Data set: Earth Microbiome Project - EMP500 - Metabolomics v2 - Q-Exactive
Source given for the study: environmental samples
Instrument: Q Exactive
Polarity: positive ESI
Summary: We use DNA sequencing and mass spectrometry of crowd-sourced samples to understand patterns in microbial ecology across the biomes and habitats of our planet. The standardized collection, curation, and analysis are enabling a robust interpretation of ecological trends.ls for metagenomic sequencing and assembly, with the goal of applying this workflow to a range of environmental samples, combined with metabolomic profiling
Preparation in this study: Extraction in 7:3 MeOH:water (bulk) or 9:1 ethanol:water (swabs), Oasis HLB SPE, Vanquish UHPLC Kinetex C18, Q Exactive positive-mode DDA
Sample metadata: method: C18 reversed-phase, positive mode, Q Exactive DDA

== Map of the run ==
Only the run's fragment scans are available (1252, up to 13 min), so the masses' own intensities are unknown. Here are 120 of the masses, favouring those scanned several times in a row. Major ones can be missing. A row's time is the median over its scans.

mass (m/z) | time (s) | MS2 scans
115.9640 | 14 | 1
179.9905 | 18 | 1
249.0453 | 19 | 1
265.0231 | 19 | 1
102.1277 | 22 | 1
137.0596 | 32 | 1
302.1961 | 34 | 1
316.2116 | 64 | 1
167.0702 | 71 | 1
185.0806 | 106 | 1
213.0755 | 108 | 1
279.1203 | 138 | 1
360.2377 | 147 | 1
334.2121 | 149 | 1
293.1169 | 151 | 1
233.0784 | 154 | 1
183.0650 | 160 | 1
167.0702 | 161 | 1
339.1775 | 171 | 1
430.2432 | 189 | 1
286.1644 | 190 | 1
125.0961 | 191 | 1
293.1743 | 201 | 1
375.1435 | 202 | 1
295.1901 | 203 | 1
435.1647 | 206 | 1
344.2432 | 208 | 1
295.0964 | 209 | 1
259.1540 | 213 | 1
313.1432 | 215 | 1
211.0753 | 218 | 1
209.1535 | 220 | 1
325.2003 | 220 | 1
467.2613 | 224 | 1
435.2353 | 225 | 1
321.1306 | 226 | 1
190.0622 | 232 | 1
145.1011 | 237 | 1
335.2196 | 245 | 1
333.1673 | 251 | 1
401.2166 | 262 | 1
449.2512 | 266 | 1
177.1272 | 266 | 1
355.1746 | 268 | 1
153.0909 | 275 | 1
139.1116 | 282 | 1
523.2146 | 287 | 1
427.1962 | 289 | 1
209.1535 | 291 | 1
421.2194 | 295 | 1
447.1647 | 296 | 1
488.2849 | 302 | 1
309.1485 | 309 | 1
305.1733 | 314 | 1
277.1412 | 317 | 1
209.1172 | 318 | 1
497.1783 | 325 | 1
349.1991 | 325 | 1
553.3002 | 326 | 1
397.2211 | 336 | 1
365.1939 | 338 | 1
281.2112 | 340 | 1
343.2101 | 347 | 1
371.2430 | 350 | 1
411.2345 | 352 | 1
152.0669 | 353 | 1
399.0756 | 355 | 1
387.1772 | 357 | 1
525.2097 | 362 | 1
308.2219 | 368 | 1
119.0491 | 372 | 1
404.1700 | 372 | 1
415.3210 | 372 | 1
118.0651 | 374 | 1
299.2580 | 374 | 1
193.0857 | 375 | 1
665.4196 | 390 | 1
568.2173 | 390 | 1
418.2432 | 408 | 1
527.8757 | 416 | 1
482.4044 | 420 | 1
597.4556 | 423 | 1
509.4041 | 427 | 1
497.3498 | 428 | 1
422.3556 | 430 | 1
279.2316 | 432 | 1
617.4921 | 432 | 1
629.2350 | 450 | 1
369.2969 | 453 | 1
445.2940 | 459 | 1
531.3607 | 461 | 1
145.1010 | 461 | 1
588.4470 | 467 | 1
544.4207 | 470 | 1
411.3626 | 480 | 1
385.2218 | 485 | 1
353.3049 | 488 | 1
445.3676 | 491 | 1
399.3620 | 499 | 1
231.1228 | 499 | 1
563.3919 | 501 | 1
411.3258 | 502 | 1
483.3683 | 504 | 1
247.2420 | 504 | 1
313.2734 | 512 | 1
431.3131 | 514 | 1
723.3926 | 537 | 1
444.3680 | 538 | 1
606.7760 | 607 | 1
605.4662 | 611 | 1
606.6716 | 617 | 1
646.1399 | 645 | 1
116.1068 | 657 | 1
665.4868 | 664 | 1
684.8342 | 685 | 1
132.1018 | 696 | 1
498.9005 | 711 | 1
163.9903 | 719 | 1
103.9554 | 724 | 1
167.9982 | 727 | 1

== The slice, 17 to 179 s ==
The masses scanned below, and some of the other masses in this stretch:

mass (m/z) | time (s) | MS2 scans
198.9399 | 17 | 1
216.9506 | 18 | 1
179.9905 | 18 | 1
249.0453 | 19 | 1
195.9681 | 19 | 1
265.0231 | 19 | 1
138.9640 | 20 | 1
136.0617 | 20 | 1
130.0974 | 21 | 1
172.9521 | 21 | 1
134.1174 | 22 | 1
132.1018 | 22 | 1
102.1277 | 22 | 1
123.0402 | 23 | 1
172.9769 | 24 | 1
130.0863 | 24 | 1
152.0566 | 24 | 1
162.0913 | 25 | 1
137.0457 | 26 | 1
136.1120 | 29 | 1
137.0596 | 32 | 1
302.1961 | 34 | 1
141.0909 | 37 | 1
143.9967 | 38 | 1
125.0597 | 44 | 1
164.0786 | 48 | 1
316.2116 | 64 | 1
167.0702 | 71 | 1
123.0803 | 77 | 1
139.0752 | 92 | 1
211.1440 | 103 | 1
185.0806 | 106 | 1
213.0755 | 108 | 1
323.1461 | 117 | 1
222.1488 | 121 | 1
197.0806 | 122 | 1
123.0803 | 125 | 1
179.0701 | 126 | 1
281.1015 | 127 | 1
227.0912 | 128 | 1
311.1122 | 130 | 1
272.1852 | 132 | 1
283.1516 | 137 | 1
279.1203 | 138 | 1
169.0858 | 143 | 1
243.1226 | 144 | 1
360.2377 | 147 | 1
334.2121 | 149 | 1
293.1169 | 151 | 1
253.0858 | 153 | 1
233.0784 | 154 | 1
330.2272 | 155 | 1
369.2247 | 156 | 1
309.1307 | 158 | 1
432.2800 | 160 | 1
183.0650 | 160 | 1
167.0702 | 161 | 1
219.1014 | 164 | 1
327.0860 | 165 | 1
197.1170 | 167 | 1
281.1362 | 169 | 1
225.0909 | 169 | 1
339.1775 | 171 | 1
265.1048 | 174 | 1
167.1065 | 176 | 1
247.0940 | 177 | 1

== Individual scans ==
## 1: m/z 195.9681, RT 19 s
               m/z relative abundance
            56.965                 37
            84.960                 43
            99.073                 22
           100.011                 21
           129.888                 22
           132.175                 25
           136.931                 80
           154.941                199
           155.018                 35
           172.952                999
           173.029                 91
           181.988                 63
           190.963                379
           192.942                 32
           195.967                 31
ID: Reads as inorganic or metal-containing ion.

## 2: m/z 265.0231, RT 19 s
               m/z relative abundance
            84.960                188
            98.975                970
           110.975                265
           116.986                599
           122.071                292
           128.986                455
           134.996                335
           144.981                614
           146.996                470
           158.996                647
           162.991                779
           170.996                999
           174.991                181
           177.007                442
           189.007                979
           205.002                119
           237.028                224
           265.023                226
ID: Reads as calcium adduct ion (CaC7H13O8+).

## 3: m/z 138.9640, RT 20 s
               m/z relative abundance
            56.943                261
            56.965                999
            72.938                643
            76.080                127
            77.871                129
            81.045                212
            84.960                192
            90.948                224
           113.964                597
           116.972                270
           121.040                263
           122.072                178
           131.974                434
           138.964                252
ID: Reads as inorganic or metal-containing ion.

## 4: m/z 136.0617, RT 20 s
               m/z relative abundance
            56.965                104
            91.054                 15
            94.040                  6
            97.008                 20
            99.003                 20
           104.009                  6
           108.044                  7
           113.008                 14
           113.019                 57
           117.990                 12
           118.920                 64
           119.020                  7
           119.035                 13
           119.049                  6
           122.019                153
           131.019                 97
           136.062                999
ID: Peaks explained: 119.035 C5H3N4+, 94.040 C4H4N3+. The ion is C5H6N5+.

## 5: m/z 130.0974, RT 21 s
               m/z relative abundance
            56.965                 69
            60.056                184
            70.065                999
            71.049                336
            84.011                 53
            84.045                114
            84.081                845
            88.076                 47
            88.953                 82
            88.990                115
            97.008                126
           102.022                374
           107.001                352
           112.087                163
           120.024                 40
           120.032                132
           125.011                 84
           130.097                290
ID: Precursor loses H2O to 112.087. The ion is C5H12N3O+. Possibly formed in the source.

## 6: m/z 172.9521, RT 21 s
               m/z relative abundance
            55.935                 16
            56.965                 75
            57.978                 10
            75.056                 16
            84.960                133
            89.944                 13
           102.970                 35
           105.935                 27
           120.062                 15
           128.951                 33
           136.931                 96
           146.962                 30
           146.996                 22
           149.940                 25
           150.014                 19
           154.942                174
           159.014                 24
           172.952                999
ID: Reads as inorganic or metal-containing ion.

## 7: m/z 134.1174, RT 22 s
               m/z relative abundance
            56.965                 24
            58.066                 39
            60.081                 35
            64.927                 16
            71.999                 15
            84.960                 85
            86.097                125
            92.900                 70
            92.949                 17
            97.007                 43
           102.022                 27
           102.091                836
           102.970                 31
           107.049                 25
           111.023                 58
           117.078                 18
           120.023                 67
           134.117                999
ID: Precursor loses CH4O to 102.091. Tentative composition C6H16NO2+. This scan alone may not settle the call.

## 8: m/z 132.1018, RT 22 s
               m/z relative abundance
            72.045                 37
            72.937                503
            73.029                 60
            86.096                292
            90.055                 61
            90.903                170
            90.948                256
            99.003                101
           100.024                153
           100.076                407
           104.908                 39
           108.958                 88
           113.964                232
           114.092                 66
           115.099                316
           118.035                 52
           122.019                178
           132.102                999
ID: Precursor loses H2O to 114.092, CH4O to 100.076, C3H6 to 90.055, CH2O2 to 86.096. Assigned product ions: 100.076 C5H10NO+, 86.096 C5H12N+. C6H14NO2+; most likely C6H13NO2 as [M+H]+. No structure assigned.

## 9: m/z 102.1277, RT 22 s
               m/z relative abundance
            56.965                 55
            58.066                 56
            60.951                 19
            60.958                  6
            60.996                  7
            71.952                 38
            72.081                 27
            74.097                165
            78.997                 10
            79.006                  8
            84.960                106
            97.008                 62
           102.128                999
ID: Precursor loses C2H4 to 74.097. [M+H]+ of C6H15N, probably Triethylamine, CCN(CC)CC.

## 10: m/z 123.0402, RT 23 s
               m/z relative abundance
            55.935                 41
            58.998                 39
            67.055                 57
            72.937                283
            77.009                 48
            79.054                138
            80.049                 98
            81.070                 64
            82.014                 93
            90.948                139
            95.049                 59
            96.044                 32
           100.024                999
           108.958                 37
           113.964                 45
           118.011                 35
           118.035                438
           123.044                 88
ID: Reads as magnesium adduct ion (MgC4H7N2O+). This scan alone may not settle the call.

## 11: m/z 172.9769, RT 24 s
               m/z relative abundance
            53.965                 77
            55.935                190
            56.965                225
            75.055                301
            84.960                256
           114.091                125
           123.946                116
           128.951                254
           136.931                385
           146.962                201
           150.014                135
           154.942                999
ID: Reads as inorganic or metal-containing ion.

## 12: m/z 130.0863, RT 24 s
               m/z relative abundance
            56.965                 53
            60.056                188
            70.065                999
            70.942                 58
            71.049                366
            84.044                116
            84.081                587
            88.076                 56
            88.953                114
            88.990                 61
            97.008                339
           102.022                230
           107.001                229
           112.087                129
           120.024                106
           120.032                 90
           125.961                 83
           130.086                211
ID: Precursor loses CH2O2 to 84.081, C2H6O to 84.044, C2H4O2 to 70.065. The ion is C6H12NO2+. This scan alone may not settle the call.

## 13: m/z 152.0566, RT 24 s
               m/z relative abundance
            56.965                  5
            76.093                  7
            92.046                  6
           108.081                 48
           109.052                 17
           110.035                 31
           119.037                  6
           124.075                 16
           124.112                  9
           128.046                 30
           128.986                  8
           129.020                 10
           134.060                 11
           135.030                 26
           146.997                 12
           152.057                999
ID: Precursor loses NH3 to 135.030, HNCO to 109.052. The ion is C5H6N5O+.

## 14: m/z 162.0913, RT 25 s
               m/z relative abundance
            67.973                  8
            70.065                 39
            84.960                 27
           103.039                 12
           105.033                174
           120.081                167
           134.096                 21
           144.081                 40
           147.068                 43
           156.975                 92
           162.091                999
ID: Precursor loses H2O to 144.081, CO to 134.096, C2H2O to 120.081. Peaks explained: 120.081 C8H10N+, 105.033 C7H5O+. C10H12NO+; most likely C10H11NO as [M+H]+. No structure assigned.

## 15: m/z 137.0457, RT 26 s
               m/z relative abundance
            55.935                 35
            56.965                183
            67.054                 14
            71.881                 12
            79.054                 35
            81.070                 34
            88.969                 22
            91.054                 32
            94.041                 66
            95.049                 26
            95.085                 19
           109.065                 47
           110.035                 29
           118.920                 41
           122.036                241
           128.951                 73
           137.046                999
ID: Precursor loses HCN to 110.035. Tentative composition C5H5N4O+. This scan alone may not settle the call.

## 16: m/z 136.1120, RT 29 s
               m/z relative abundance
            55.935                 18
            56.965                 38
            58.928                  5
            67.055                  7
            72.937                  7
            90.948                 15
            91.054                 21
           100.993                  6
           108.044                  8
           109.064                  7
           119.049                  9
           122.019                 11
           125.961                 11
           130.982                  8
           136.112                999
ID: Precursor loses C2H7N to 91.054. Tentative composition C9H14N+.

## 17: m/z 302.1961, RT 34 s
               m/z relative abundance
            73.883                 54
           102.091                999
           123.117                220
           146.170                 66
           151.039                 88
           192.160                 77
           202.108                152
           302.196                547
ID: Assigned product ions: 202.108 C9H16NO4+, 192.160 C9H22NO3+, 151.039 C8H7O3+, 123.117 C9H15+, 102.091 C5H12NO+. C15H28NO5+; most likely C15H27NO5 as [M+H]+. No structure assigned.
Ranked candidates for C15H27NO5 [M+H]+: CC1(C)CC(OC(=O)CCC(=O)O)CC(C)(C)N1CCO (24%); CC1(C)CC(O)CC(C)(C)N1C(CCCC(=O)O)C(=O)O (in silico) (3%); something else (73%)

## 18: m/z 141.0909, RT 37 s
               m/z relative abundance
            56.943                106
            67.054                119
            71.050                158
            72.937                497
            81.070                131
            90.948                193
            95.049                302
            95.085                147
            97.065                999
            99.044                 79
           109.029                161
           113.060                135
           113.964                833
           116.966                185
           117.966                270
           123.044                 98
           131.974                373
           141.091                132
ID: Precursor loses C2H4 to 113.060, CH2O2 to 95.085, C2H6O to 95.049, C2H4O2 to 81.070. The ion is C8H13O2+.

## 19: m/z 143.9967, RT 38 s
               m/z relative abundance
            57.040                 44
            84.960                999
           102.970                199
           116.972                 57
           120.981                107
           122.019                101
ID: Reads as inorganic or metal-containing ion.

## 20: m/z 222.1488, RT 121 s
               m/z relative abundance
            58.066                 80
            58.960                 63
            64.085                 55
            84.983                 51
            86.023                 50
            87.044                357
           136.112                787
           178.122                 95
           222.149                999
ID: Fragments: 178.122 C11H16NO+, 136.112 C9H14N+, 87.044 C4H7O2+, 86.023 C3H4NO2+, 58.066 C3H8N+. The ion is C13H20NO2+.

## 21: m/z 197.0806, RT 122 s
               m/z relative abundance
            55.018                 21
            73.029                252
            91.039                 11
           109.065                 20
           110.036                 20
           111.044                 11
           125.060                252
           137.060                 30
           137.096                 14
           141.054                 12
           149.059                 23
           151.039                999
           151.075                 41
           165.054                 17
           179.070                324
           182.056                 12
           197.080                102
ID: Precursor loses H2O to 179.070, C2H6O to 151.039. [M+H]+ of C10H12O4; best candidate, uncertain: beta-Hydroxypropiovanillone, COc1cc(C(=O)CCO)ccc1O. Class: Organooxygen compounds.
Ranked candidates for C10H12O4 [M+H]+: beta-Hydroxypropiovanillone, COc1cc(C(=O)CCO)ccc1O (58%); 3-hydroxy-1-(3-hydroxy-4-methoxyphenyl)propan-1-one, COc1ccc(C(=O)CCO)cc1O (3%); something else (39%)

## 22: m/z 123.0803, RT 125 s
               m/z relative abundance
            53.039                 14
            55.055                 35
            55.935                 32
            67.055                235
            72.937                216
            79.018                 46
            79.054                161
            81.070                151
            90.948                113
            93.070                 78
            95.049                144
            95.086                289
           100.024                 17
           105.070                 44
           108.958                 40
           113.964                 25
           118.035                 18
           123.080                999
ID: The ion is C8H11O+.

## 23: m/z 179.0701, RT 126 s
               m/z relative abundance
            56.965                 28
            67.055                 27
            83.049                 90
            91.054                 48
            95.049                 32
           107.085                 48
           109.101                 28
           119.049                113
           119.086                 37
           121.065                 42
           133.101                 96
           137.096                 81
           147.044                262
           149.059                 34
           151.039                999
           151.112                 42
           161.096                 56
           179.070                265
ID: Comes out with scan 21, and the two masses fit one molecule, C10H12O4, as [M+H]+ there and [M+H-H2O]+ here. So this ion is probably C10H11O3+.
Ranked candidates for C10H12O4 [M+H-H2O]+: beta-Hydroxypropiovanillone, COc1cc(C(=O)CCO)ccc1O (34%); something else (66%)

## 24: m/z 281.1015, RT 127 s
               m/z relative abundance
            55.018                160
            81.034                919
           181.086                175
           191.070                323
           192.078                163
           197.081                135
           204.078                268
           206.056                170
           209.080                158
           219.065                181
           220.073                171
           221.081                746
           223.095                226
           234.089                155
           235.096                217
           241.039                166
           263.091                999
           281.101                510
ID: The ion is C14H17O6+.

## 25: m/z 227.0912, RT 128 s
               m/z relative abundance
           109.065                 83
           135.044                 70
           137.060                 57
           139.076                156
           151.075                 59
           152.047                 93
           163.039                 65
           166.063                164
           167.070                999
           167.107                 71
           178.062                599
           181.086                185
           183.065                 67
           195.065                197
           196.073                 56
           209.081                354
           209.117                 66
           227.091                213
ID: C11H15O5+; most likely C11H14O5 as [M+H]+. No structure assigned.

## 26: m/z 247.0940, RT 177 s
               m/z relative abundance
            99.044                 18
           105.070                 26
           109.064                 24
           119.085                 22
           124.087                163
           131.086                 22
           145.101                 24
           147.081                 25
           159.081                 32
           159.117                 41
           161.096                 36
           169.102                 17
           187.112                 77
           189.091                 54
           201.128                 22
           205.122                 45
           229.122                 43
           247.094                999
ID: Peaks explained: 189.091 C12H13O2+, 161.096 C11H13O+, 159.081 C11H11O+, 147.081 C10H11O+, 109.064 C7H9O+, 105.070 C8H9+. C12H16NaO4+; most likely C12H16O4 as [M+Na]+. No structure assigned.

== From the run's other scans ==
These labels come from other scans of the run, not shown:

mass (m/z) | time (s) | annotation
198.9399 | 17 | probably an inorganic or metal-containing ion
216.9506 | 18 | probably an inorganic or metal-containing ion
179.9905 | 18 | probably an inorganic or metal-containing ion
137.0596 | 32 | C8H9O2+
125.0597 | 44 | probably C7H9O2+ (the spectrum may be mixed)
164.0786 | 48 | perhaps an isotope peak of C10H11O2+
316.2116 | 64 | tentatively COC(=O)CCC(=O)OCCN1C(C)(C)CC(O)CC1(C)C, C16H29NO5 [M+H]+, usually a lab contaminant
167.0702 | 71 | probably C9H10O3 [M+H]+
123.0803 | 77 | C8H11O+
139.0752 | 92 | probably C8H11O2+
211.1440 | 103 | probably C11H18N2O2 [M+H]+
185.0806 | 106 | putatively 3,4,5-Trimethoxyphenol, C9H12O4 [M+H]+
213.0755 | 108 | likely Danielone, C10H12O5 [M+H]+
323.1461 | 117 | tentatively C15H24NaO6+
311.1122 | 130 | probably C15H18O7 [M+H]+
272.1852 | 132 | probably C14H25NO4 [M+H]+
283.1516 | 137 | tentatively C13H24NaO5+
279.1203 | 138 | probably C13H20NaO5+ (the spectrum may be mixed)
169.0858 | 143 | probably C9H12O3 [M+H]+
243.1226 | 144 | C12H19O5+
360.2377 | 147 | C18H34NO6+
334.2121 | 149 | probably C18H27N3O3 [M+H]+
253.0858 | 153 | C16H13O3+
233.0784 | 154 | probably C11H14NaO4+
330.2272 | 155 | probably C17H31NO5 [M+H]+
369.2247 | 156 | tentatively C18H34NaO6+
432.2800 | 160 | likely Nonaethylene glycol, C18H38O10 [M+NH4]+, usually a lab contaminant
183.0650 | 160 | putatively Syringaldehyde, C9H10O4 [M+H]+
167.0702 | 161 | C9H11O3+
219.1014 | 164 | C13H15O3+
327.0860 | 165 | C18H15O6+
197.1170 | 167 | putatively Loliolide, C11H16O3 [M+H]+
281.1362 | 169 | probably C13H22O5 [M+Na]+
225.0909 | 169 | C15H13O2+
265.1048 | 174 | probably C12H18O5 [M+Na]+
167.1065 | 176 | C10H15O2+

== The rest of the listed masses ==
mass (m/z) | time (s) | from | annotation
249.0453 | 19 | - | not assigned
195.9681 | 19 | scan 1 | probably an inorganic or metal-containing ion
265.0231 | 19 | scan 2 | probably a calcium adduct ion
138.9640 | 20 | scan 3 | probably an inorganic or metal-containing ion
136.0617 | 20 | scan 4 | probably C5H6N5+
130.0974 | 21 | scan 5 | probably C5H12N3O+
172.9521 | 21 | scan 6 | probably an inorganic or metal-containing ion
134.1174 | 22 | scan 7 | tentatively C6H16NO2+
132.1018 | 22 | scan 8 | probably C6H13NO2 [M+H]+
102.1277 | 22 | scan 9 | likely Triethylamine, C6H15N [M+H]+, usually a lab contaminant
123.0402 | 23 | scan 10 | probably a magnesium adduct ion
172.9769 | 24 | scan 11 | probably an inorganic or metal-containing ion
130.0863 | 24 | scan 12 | probably C6H12NO2+
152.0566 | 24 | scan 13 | probably C5H6N5O+
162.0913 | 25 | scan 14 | probably C10H11NO [M+H]+
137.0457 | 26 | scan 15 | tentatively C5H5N4O+
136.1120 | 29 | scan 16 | tentatively C9H14N+
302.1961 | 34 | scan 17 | probably C15H27NO5 [M+H]+
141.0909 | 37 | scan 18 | probably C8H13O2+
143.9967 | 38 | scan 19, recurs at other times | probably an inorganic or metal-containing ion (perhaps background, or a peak's tail)
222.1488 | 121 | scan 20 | C13H20NO2+
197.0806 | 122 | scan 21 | tentatively beta-Hydroxypropiovanillone, C10H12O4 [M+H]+
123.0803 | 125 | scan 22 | C8H11O+
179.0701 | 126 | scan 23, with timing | probably [M+H-H2O]+ of the molecule that gives 197.0806 (tentatively beta-Hydroxypropiovanillone)
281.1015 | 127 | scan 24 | C14H17O6+
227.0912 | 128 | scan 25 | probably C11H14O5 [M+H]+
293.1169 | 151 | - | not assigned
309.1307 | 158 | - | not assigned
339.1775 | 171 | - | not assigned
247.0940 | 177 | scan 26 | probably C12H16O4 [M+Na]+

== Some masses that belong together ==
- At 122 s, 2 masses probably come from one molecule, tentatively beta-Hydroxypropiovanillone (C10H12O4): 197.0806 [M+H]+ and 179.0701 [M+H-H2O]+.